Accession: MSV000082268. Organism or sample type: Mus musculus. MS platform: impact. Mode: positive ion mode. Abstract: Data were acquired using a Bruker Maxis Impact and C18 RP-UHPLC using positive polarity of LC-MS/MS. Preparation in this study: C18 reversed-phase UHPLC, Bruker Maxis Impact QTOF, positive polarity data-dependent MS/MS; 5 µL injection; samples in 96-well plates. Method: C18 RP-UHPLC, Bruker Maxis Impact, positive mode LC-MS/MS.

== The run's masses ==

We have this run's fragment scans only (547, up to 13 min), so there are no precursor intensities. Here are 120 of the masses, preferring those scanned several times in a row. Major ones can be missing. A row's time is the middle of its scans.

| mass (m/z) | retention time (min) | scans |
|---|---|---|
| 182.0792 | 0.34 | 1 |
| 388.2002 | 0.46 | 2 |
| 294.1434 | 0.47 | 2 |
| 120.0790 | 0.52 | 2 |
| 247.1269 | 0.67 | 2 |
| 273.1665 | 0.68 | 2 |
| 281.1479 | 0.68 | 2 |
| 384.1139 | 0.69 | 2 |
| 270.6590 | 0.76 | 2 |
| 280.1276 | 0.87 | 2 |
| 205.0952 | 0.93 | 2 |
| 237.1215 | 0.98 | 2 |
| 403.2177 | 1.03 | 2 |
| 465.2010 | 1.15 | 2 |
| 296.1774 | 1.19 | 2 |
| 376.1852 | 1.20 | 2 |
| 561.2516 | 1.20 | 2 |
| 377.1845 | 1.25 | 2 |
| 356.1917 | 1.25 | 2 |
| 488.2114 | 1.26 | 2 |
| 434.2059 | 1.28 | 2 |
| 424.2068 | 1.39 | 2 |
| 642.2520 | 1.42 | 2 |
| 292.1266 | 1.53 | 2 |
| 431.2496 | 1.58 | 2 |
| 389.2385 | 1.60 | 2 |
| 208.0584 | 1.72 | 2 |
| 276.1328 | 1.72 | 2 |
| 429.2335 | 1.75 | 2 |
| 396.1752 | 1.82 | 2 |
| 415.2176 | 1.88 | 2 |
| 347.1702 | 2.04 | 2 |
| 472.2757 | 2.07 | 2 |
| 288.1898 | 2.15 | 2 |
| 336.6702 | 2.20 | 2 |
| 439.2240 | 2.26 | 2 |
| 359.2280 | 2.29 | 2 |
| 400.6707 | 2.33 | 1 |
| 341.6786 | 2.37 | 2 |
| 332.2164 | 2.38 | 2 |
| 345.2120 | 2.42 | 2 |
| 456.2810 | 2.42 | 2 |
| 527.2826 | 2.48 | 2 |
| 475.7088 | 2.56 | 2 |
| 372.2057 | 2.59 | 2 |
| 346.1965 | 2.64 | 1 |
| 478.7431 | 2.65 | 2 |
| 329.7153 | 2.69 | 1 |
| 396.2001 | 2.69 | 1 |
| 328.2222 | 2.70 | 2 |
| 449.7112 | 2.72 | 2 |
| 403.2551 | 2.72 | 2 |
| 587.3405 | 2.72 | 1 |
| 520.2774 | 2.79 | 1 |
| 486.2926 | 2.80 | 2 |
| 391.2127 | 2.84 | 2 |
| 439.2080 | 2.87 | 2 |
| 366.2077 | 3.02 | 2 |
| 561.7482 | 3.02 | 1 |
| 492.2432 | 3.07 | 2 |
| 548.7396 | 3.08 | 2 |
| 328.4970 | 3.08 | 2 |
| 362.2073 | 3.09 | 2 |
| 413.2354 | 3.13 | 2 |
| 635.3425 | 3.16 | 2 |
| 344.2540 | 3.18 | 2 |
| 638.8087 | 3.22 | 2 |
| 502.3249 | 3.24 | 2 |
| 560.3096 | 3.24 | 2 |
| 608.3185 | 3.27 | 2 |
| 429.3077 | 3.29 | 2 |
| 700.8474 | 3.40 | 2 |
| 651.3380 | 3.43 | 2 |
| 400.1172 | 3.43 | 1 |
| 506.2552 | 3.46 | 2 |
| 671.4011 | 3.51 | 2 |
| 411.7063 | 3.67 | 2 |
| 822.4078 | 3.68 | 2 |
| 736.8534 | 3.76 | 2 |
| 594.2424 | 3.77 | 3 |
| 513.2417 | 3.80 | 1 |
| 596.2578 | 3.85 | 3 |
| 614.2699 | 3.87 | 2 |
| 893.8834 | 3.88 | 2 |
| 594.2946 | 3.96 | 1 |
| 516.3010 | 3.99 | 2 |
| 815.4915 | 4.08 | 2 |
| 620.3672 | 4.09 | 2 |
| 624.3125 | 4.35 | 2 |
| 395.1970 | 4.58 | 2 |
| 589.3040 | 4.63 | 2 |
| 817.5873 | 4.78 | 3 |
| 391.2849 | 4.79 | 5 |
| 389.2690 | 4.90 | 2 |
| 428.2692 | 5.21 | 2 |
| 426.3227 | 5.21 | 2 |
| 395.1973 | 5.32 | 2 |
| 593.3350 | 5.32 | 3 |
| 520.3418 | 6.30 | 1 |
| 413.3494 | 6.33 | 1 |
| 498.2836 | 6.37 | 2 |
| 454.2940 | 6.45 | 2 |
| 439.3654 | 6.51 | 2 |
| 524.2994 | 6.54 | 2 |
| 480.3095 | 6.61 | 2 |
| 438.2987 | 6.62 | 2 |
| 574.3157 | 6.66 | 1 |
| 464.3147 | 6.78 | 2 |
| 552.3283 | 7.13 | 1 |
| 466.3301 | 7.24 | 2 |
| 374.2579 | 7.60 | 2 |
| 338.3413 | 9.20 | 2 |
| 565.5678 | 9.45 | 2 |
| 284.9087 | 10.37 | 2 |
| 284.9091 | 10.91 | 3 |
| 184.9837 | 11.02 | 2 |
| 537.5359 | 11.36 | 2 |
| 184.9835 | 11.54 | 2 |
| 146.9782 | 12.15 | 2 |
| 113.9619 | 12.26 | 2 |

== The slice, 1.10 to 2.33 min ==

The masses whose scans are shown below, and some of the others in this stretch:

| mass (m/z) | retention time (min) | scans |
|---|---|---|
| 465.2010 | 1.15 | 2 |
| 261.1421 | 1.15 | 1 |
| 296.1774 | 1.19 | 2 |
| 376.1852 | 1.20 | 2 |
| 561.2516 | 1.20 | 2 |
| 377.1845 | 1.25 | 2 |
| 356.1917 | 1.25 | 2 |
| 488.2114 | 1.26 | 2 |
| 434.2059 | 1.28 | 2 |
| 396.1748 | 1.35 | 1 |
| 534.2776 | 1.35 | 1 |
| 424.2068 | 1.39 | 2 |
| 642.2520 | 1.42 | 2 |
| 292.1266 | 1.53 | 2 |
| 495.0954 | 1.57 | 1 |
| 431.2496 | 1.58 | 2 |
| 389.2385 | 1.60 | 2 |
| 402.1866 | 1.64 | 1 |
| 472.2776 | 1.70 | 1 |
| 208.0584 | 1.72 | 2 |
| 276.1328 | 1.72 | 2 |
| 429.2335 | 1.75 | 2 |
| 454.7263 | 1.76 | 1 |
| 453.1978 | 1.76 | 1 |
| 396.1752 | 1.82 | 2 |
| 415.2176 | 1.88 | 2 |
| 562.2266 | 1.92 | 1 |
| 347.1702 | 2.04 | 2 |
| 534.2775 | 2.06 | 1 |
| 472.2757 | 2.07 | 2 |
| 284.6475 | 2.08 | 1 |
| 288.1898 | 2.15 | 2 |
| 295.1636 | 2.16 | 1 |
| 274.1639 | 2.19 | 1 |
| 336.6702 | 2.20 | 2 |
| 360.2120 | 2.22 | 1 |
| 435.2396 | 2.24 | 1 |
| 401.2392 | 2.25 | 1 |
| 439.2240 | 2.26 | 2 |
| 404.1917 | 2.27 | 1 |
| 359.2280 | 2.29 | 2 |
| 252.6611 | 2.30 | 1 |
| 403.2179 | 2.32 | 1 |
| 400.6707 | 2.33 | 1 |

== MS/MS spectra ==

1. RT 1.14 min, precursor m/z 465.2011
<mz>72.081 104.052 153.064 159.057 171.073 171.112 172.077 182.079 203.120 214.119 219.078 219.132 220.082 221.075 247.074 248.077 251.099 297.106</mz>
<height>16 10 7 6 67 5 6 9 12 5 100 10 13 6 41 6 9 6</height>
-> C18H33N4O8S+; most likely C18H32N4O8S as [M+H]+. No structure assigned.
Peak assignments:
- 72.081 C4H10N+
- 104.052 C4H10NS+
- 153.064 C7H9N2O2+
- 159.057 C6H11N2OS+
- 171.112 C8H15N2O2+
- 182.079 C9H12NO3+
- 203.120 C9H19N2OS+
- 219.132 C9H19N2O4+
- 221.075 C7H13N2O6+
- 251.099 C12H15N2O4+
- 297.106 C13H17N2O6+
Chance of each structure for C18H32N4O8S [M+H]+:
- CSCCC(NC(=O)C(N)CC(=O)O)C(=O)NC(C(=O)NC(C(=O)O)C(C)O)C(C)C (in silico): 0.11
- CSCCC(NC(=O)C(N)CC(=O)O)C(=O)NC(C(=O)NC(C(=O)O)C(C)C)C(C)O (in silico): 0.03
- none of these: 0.86

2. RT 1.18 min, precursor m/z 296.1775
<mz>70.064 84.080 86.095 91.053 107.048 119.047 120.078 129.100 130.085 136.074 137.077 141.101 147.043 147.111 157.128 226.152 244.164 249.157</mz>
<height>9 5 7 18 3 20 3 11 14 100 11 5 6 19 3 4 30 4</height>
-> Small ions: 147.111 C6H15N2O2+, 86.095 C5H12N+, 70.064 C4H8N+. Candidate ion formulas, none certain: C18H22N3O+ 0.16.

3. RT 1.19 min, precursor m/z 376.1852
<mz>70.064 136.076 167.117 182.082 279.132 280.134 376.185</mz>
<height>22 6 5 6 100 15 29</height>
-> [M+H]+ of C19H25N3O5; a weak lead is Pro-Pro-Tyr, O=C(O)C(Cc1ccc(O)cc1)NC(=O)C1CCCN1C(=O)C1CCCN1 or something close to it. Class: Polypeptides.
Peak assignments:
- 70.064 C4H8N+
- 136.076 C8H10NO+
- 167.117 C9H15N2O+
- 279.132 C14H19N2O4+ loss of C5H7NO
- 376.185 precursor

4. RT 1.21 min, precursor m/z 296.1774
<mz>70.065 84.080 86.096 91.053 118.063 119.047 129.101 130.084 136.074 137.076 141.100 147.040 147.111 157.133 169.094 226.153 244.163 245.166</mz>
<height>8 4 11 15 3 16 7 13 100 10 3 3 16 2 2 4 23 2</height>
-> Small ions: 147.111 C6H15N2O2+, 86.096 C5H12N+, 70.065 C4H8N+. Candidate ion formulas, none certain: C18H22N3O+ 0.26.

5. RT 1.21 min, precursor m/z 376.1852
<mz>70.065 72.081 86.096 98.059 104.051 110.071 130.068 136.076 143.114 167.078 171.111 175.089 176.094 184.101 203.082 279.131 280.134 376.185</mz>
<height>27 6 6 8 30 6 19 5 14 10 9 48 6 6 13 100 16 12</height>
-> [M+H]+ of C19H25N3O5; a weak lead is Pro-Pro-Tyr, O=C(O)C(Cc1ccc(O)cc1)NC(=O)C1CCCN1C(=O)C1CCCN1 or something close to it. Class: Polypeptides. A better scan would help confirm this.
Peak assignments:
- 70.065 C4H8N+
- 72.081 C4H10N+
- 86.096 C5H12N+
- 98.059 C5H8NO+
- 136.076 C8H10NO+
- 171.111 C8H15N2O2+
- 203.082 C16H11+
- 279.131 C14H19N2O4+ loss of C5H7NO
- 376.185 precursor

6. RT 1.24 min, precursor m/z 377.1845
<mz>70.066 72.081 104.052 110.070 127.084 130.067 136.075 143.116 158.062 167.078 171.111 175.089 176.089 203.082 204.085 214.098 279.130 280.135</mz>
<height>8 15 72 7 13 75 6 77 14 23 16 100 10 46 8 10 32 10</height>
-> Small ions: 72.081 C4H10N+, 70.066 C4H8N+.

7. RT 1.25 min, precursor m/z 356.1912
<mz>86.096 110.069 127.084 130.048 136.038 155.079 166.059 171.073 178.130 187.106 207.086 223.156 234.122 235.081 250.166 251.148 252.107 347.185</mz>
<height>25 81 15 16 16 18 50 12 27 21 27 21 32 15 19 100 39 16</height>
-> Best ion formula, uncertain: C15H26N5O5+. The call may need more than this one scan.
Peak assignments:
- 86.096 C5H12N+
- 110.069 C5H8N3+
- 136.038 C7H6NO2+
- 155.079 C7H11N2O2+
- 166.059 C7H8N3O2+ loss of C8H18N2O3
- 187.106 C8H15N2O3+ loss of C7H11N3O2
- 207.086 C9H11N4O2+ loss of C6H15NO3
- 234.122 C12H16N3O2+ loss of C3H10N2O3
- 251.148 C12H19N4O2+ loss of C3H7NO3
- 252.107 C10H14N5O3+ loss of C5H12O2
Chance of each structure for C15H25N5O5 [M+H]+:
- CC(C)C(NC(=O)C(N)C(C)O)C(=O)NC(Cc1cnc[nH]1)C(=O)O: 0.21
- none of these: 0.79

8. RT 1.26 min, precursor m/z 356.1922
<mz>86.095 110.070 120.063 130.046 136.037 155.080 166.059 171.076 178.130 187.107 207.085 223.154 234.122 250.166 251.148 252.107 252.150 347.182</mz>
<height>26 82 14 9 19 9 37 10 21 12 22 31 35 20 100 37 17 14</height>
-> Small ions: 86.095 C5H12N+. Often a marker: 86.095 (leucine or isoleucine immonium); isomers are possible.

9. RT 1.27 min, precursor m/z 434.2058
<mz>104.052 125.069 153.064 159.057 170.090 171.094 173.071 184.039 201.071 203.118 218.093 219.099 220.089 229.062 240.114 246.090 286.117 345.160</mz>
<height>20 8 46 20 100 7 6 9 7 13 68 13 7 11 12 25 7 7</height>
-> C17H32N5O6S+; most likely C17H31N5O6S as [M+H]+. No structure assigned.
Peak assignments:
- 104.052 C4H10NS+
- 153.064 C7H9N2O2+
- 159.057 C6H11N2OS+
- 170.090 C7H12N3O2+
- 173.071 C10H9N2O+
- 201.071 C13H13S+
- 203.118 C9H19N2OS+
- 220.089 C11H14N3S+
- 240.114 C11H18N3OS+ loss of C6H14N2O5
- 246.090 C9H16N3O3S+ loss of C8H16N2O3
Chance of each structure for C17H31N5O6S [M+H]+:
- CSCCC(NC(=O)C(N)CC(N)=O)C(=O)NC(C(=O)NC(C)C(=O)O)C(C)C (in silico): 0.18
- none of these: 0.82

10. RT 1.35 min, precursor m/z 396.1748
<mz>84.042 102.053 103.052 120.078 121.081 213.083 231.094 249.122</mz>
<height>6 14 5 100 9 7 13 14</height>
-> [M+H]+ of C18H25N3O7; a weak lead is Phe-Glu-Thr, CC(O)C(NC(=O)C(CCC(=O)O)NC(=O)C(N)Cc1ccccc1)C(=O)O or something close to it.
Peak assignments:
- 84.042 C4H6NO+
- 102.053 C4H8NO2+
- 103.052 C8H7+
- 231.094 C9H15N2O5+ loss of C9H11NO2
- 249.122 C13H17N2O3+ loss of C5H9NO4
Chance of each structure for C18H25N3O7 [M+H]+:
- Phe-Glu-Thr, CC(O)C(NC(=O)C(CCC(=O)O)NC(=O)C(N)Cc1ccccc1)C(=O)O: 0.40
- Glu-Phe-Thr, CC(O)C(NC(=O)C(Cc1ccccc1)NC(=O)C(N)CCC(=O)O)C(=O)O: 0.20
- none of these: 0.40

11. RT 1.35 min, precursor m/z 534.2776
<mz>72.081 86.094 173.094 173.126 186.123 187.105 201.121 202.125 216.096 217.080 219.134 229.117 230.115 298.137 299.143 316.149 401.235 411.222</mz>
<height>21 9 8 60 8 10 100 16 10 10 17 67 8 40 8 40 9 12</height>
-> C22H40N5O10+; most likely C22H39N5O10 as [M+H]+. No structure assigned.
Peak assignments:
- 72.081 C4H10N+
- 86.094 C5H12N+
- 173.094 C12H13O+
- 173.126 C8H17N2O2+
- 186.123 C8H16N3O2+
- 201.121 C9H17N2O3+
- 216.096 C8H14N3O4+
- 217.080 C8H13N2O5+
- 229.117 C10H17N2O4+
- 230.115 C14H16NO2+
- 298.137 C13H20N3O5+
- 316.149 C13H22N3O6+
Chance of each structure for C22H39N5O10 [M+H]+:
- CC(C)CC(NC(=O)C(CO)NC(=O)C(CCC(=O)O)NC(=O)C(N)C(C)C)C(=O)NC(CO)C(=O)O (in silico): 0.06
- CCC(C)C(NC(=O)C(CO)NC(=O)C(CCC(=O)O)NC(=O)C(N)C(C)C)C(=O)NC(CO)C(=O)O (in silico): 0.04
- none of these: 0.90

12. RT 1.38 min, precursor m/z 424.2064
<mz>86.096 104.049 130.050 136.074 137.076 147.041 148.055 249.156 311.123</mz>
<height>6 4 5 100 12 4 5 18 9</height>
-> C20H30N3O7+; most likely C20H29N3O7 as [M+H]+. No structure assigned.
Peak assignments:
- 86.096 C5H12N+
- 130.050 C5H8NO3+
- 136.074 C8H10NO+
Chance of each structure for C20H29N3O7 [M+H]+:
- Tyr-Leu-Glu, CC(C)CC(NC(=O)C(N)Cc1ccc(O)cc1)C(=O)NC(CCC(=O)O)C(=O)O: 0.49
- Tyr-Ile-Glu, CCC(C)C(NC(=O)C(N)Cc1ccc(O)cc1)C(=O)NC(CCC(=O)O)C(=O)O: 0.05
- none of these: 0.46

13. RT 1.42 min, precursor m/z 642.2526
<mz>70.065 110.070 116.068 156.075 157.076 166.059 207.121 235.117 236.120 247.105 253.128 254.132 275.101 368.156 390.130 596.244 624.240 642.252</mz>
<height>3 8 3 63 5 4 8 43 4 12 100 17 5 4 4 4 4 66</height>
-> C29H36N7O10+; most likely C29H35N7O10 as [M+H]+. No structure assigned. Class: Polypeptides.
Peak assignments:
- 110.070 C5H8N3+
- 156.075 C6H10N3O2+
- 247.105 C13H15N2O3+
- 642.252 precursor
Chance of each structure for C29H35N7O10 [M+H]+:
- O=C(O)CC(NC(=O)C(Cc1ccc(O)cc1)NC(=O)C1CCC(=O)N1)C(=O)N1CCCC1C(=O)NC(Cc1cnc[nH]1)C(=O)O (in silico): 0.22
- none of these: 0.78

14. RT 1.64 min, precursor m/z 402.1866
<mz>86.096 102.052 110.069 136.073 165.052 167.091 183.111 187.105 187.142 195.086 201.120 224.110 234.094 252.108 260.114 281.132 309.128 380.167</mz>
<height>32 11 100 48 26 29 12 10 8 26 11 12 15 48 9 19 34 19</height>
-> Small ions: 86.096 C5H12N+. Often a marker: 86.096 (leucine or isoleucine immonium); isomers are possible. Candidate ion formulas, none certain: C17H28N3O8+ 0.08.

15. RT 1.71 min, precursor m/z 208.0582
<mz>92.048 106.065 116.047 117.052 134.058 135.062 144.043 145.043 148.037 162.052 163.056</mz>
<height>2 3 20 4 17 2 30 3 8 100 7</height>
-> Candidate ion formulas, none certain: C8H11NNaO4+ 0.10.

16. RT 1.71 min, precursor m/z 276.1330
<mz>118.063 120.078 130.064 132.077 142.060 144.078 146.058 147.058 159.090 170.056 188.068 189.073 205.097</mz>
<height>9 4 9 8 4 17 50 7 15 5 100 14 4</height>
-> [M+H]+ of C14H17N3O3; probably Alanyl-tryptophan, CC(N)C(=O)NC(Cc1c[nH]c2ccccc12)C(=O)O or a near isomer. Class: Carboxylic acids and derivatives.
Peak assignments:
- 118.063 C8H8N+ loss of C6H10N2O3
- 130.064 C9H8N+ loss of C5H10N2O3
- 144.078 C10H10N+ loss of C4H8N2O3
- 146.058 C9H8NO+ loss of C5H10N2O2
- 159.090 C10H11N2+ loss of C4H7NO3
- 188.068 C11H10NO2+ loss of C3H8N2O

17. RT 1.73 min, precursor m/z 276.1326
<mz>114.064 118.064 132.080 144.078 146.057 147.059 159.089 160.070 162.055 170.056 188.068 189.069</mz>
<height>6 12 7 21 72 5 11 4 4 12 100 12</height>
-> [M+H]+ of C14H17N3O3; probably Alanyl-tryptophan, CC(N)C(=O)NC(Cc1c[nH]c2ccccc12)C(=O)O or a near isomer.
Peak assignments:
- 118.064 C8H8N+ loss of C6H10N2O3
- 132.080 C9H10N+ loss of C5H8N2O3
- 159.089 C10H11N2+ loss of C4H7NO3
- 160.070 C5H10N3O3+ loss of C9H8
- 188.068 C11H10NO2+ loss of C3H8N2O

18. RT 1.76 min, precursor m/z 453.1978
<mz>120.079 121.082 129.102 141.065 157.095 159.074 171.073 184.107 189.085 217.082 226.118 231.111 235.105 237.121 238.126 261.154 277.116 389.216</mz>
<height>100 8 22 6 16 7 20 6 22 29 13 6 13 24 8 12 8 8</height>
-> Candidate ion formulas, none certain: C20H29N4O8+ 0.09.

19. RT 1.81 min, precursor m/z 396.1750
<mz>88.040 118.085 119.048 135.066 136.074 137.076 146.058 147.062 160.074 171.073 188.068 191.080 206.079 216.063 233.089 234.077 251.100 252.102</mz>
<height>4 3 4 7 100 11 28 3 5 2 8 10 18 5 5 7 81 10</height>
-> [M+H]+ of C18H25N3O7; a weak lead is Asp-Tyr-Val, CC(C)C(NC(=O)C(Cc1ccc(O)cc1)NC(=O)C(N)CC(=O)O)C(=O)O or something close to it.
Peak assignments:
- 119.048 C8H7O+
- 136.074 C8H10NO+
- 146.058 C9H8NO+
- 160.074 C10H10NO+
- 188.068 C11H10NO2+
- 191.080 C10H11N2O2+
- 206.079 C11H12NO3+ loss of C7H14N2O4
- 216.063 C12H10NO3+ loss of C6H16N2O4
- 233.089 C12H13N2O3+ loss of C6H13NO4
- 251.100 C12H15N2O4+ loss of C6H11NO3

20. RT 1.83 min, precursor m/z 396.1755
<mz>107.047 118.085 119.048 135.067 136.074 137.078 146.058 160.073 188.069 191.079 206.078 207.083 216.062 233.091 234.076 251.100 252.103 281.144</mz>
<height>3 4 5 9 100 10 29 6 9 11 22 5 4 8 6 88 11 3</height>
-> [M+H]+ of C18H25N3O7; a weak lead is Asp-Tyr-Val, CC(C)C(NC(=O)C(Cc1ccc(O)cc1)NC(=O)C(N)CC(=O)O)C(=O)O or something close to it.
Peak assignments:
- 119.048 C8H7O+
- 136.074 C8H10NO+
- 146.058 C9H8NO+
- 188.069 C11H10NO2+
- 191.079 C10H11N2O2+
- 206.078 C11H12NO3+ loss of C7H14N2O4
- 216.062 C12H10NO3+ loss of C6H16N2O4
- 233.091 C12H13N2O3+ loss of C6H13NO4
- 251.100 C12H15N2O4+ loss of C6H11NO3

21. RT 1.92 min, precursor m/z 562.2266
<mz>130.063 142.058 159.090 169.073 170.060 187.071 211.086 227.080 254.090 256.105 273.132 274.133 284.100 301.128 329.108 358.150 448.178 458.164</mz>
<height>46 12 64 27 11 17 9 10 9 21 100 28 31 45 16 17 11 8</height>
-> C24H32N7O9+; most likely C24H31N7O9 as [M+H]+. No structure assigned. Class: Polypeptides.
Peak assignments:
- 130.063 C9H8N+
- 159.090 C10H11N2+
- 169.073 C11H9N2+
- 170.060 C11H8NO+
- 187.071 C8H7N6+
- 211.086 C13H11N2O+
- 227.080 C13H11N2O2+
- 254.090 C14H12N3O2+
- 256.105 C14H14N3O2+
- 284.100 C15H14N3O3+
- 458.164 C21H24N5O7+ loss of C3H8N2O2
Chance of each structure for C24H31N7O9 [M+H]+:
- NC(=O)CC(N)C(=O)NC(Cc1c[nH]c2ccccc12)C(=O)NCC(=O)NC(CCC(=O)O)C(=O)NCC(=O)O (in silico): 0.22
- none of these: 0.78

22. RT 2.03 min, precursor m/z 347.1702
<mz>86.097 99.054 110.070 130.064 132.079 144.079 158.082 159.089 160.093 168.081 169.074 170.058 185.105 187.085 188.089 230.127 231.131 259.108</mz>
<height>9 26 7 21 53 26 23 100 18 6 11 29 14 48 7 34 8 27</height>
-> [M+H]+ of C17H22N4O4; probably CC(N)C(=O)NC(Cc1c[nH]c2ccccc12)C(=O)NC(C)C(=O)O or a near isomer. Class: Polypeptides.
Peak assignments:
- 86.097 C5H12N+
- 99.054 C4H7N2O+
- 110.070 C5H8N3+
- 130.064 C9H8N+
- 132.079 C9H10N+
- 144.079 C10H10N+
- 169.074 C11H9N2+ loss of C6H14N2O4
- 170.058 C11H8NO+ loss of C6H15N3O3
- 185.105 C12H13N2+ loss of C5H10N2O4
- 187.085 C11H11N2O+ loss of C6H12N2O3
- 230.127 C13H16N3O+ loss of C4H7NO3

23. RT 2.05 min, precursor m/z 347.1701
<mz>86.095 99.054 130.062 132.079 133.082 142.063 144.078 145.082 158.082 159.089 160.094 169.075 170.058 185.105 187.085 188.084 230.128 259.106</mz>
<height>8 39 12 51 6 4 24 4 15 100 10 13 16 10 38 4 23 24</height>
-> [M+H]+ of C17H22N4O4; probably CC(N)C(=O)NC(Cc1c[nH]c2ccccc12)C(=O)NC(C)C(=O)O or a near isomer. Class: Polypeptides.
Peak assignments:
- 86.095 C5H12N+
- 99.054 C4H7N2O+
- 132.079 C9H10N+
- 142.063 C10H8N+
- 144.078 C10H10N+
- 159.089 C10H11N2+ loss of C7H12N2O4
- 169.075 C11H9N2+ loss of C6H14N2O4
- 170.058 C11H8NO+ loss of C6H15N3O3
- 185.105 C12H13N2+ loss of C5H10N2O4
- 187.085 C11H11N2O+ loss of C6H12N2O3
- 259.106 C14H15N2O3+ loss of C3H8N2O

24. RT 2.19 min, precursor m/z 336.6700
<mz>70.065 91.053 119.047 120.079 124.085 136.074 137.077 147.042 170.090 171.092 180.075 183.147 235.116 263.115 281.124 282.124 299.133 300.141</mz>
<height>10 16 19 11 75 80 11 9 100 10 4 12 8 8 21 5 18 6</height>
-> Small ions: 70.065 C4H8N+.

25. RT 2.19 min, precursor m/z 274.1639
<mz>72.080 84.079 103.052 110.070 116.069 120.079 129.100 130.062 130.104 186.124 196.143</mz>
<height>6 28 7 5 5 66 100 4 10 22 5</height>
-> Small ions: 116.069 C5H10NO2+, 84.079 C5H10N+, 72.080 C4H10N+. Often a marker: 84.079 (lysine or pipecolate immonium); isomers are possible.

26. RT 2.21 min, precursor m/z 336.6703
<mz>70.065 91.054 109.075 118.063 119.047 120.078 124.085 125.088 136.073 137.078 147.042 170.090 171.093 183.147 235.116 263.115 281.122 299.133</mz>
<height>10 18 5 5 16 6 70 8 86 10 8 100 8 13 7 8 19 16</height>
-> Small ions: 91.054 C7H7+, 70.065 C4H8N+. Often a marker: 91.054 (benzyl or tropylium); isomers are possible.

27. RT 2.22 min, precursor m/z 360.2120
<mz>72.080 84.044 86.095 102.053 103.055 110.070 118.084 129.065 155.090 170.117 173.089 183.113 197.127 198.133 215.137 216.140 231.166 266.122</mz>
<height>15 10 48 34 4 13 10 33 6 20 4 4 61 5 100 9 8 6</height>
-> [M+H]+ of C16H29N3O6; a weak lead is Glu-Ile-Val, CCC(C)C(NC(=O)C(N)CCC(=O)O)C(=O)NC(C(=O)O)C(C)C or something close to it. Class: Polypeptides.
Peak assignments:
- 72.080 C4H10N+
- 84.044 C4H6NO+
- 86.095 C5H12N+
- 102.053 C4H8NO2+
- 110.070 C5H8N3+
- 118.084 C5H12NO2+
- 129.065 C5H9N2O2+
- 170.117 C9H16NO2+ loss of C7H14N2O4
- 197.127 C10H17N2O2+ loss of C6H13NO4
- 215.137 C10H19N2O3+ loss of C6H11NO3
Chance of each structure for C16H29N3O6 [M+H]+:
- Glu-Ile-Val, CCC(C)C(NC(=O)C(N)CCC(=O)O)C(=O)NC(C(=O)O)C(C)C: 0.34
- Glu-Leu-Val, CC(C)CC(NC(=O)C(N)CCC(=O)O)C(=O)NC(C(=O)O)C(C)C: 0.09
- none of these: 0.57

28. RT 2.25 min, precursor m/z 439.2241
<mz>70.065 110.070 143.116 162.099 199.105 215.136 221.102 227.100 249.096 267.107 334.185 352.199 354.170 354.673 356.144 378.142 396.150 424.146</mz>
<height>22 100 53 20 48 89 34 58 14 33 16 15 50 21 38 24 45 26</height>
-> Small ions: 70.065 C4H8N+. Often a marker: 70.065 (proline immonium); isomers are possible.

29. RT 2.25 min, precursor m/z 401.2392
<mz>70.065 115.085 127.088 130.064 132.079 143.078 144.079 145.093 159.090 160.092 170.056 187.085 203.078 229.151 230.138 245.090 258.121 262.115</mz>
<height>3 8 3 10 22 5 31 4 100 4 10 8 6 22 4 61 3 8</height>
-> Ion formula C18H33N4O6+; adduct and structure open. Another ion of the same compound would help confirm this.
Peak assignments:
- 115.085 C5H11N2O+
- 130.064 C9H8N+
- 132.079 C9H10N+
- 144.079 C10H10N+
- 159.090 C10H11N2+
- 187.085 C11H11N2O+
- 203.078 C11H11N2O2+
- 229.151 C11H21N2O3+ loss of C7H12N2O3

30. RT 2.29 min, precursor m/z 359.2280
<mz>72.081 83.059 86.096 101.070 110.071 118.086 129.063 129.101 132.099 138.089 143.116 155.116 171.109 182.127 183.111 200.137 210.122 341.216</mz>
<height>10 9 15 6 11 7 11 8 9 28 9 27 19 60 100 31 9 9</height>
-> [M+H]+ of C16H30N4O5; a weak lead is Gln-Val-Leu, CC(C)CC(NC(=O)C(NC(=O)C(N)CCC(N)=O)C(C)C)C(=O)O or something close to it.
Peak assignments:
- 72.081 C4H10N+
- 83.059 C4H7N2+
- 86.096 C5H12N+
- 101.070 C4H9N2O+
- 110.071 C5H8N3+
- 118.086 C5H12NO2+
- 129.063 C5H9N2O2+
- 129.101 C6H13N2O+
- 143.116 C7H15N2O+
- 155.116 C8H15N2O+
- 182.127 C9H16N3O+ loss of C7H15NO4
- 183.111 C9H15N2O2+ loss of C7H16N2O3
- 200.137 C9H18N3O2+ loss of C7H13NO3
- 210.122 C10H16N3O2+ loss of C6H15NO3
- 341.216 C16H29N4O4+ loss of H2O
Chance of each structure for C16H30N4O5 [M+H]+:
- Gln-Val-Leu, CC(C)CC(NC(=O)C(NC(=O)C(N)CCC(N)=O)C(C)C)C(=O)O: 0.37
- Gln-Val-Ile, CCC(C)C(NC(=O)C(NC(=O)C(N)CCC(N)=O)C(C)C)C(=O)O: 0.11
- none of these: 0.52

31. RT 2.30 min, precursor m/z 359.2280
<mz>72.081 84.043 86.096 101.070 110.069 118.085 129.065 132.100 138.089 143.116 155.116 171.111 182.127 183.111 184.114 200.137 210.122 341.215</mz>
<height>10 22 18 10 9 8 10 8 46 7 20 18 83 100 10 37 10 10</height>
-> [M+H]+ of C16H30N4O5; a weak lead is Gln-Val-Leu, CC(C)CC(NC(=O)C(NC(=O)C(N)CCC(N)=O)C(C)C)C(=O)O or something close to it.
Peak assignments:
- 72.081 C4H10N+
- 84.043 C4H6NO+
- 86.096 C5H12N+
- 101.070 C4H9N2O+
- 110.069 C5H8N3+
- 118.085 C5H12NO2+
- 129.065 C5H9N2O2+
- 132.100 C6H14NO2+
- 138.089 C8H12NO+
- 143.116 C7H15N2O+
- 155.116 C8H15N2O+
- 171.111 C8H15N2O2+ loss of C8H16N2O3
- 182.127 C9H16N3O+ loss of C7H15NO4
- 183.111 C9H15N2O2+ loss of C7H16N2O3
- 200.137 C9H18N3O2+ loss of C7H13NO3
- 210.122 C10H16N3O2+ loss of C6H15NO3
- 341.215 C16H29N4O4+ loss of H2O
Chance of each structure for C16H30N4O5 [M+H]+:
- Gln-Val-Leu, CC(C)CC(NC(=O)C(NC(=O)C(N)CCC(N)=O)C(C)C)C(=O)O: 0.37
- Gln-Val-Ile, CCC(C)C(NC(=O)C(NC(=O)C(N)CCC(N)=O)C(C)C)C(=O)O: 0.11
- none of these: 0.52

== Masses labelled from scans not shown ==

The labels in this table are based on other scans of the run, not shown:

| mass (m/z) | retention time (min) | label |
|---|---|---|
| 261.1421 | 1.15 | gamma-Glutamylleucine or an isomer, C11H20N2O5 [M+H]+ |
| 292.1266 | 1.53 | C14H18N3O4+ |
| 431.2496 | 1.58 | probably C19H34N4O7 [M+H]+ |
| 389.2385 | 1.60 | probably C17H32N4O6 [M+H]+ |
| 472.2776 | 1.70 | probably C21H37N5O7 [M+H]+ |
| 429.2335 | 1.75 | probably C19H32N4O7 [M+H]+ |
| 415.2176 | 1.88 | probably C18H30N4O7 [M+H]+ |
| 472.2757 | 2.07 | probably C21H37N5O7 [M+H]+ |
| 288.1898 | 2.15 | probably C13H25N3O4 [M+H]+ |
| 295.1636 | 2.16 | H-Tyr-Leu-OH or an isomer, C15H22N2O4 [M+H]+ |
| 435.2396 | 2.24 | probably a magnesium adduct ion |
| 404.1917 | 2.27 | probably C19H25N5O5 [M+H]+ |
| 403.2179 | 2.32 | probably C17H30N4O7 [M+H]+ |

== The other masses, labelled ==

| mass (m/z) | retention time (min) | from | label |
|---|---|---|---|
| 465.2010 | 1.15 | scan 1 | probably C18H32N4O8S [M+H]+ |
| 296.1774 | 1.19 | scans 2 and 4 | no label |
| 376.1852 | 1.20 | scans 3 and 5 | tentatively Pro-Pro-Tyr or an isomer, C19H25N3O5 [M+H]+ |
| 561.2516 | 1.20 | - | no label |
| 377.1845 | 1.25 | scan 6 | no label |
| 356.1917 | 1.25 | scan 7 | tentatively C15H26N5O5+ |
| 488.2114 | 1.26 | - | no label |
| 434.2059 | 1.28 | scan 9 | probably C17H31N5O6S [M+H]+ |
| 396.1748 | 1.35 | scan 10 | tentatively Phe-Glu-Thr or an isomer, C18H25N3O7 [M+H]+ |
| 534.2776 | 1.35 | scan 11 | probably C22H39N5O10 [M+H]+ |
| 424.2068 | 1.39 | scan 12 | probably C20H29N3O7 [M+H]+ |
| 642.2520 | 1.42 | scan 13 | probably C29H35N7O10 [M+H]+ |
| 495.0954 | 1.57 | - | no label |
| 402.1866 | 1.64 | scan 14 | no label |
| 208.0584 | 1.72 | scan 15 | no label |
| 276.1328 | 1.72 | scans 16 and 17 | likely Alanyl-tryptophan or an isomer, C14H17N3O3 [M+H]+ |
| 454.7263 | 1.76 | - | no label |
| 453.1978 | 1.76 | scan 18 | no label |
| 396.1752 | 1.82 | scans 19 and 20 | tentatively Asp-Tyr-Val or an isomer, C18H25N3O7 [M+H]+ |
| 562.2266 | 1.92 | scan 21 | probably C24H31N7O9 [M+H]+ |
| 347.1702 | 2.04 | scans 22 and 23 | likely CC(N)C(=O)NC(Cc1c[nH]c2ccccc12)C(=O)NC(C)C(=O)O or an isomer, C17H22N4O4 [M+H]+ |
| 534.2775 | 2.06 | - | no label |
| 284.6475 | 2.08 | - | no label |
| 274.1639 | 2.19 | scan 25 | no label |
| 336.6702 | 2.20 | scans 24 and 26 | no label |
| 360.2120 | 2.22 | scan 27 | tentatively Glu-Ile-Val or an isomer, C16H29N3O6 [M+H]+ |
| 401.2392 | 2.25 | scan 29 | probably C18H33N4O6+ |
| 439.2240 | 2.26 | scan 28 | no label |
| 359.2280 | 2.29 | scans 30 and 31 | tentatively Gln-Val-Leu or an isomer, C16H30N4O5 [M+H]+ |
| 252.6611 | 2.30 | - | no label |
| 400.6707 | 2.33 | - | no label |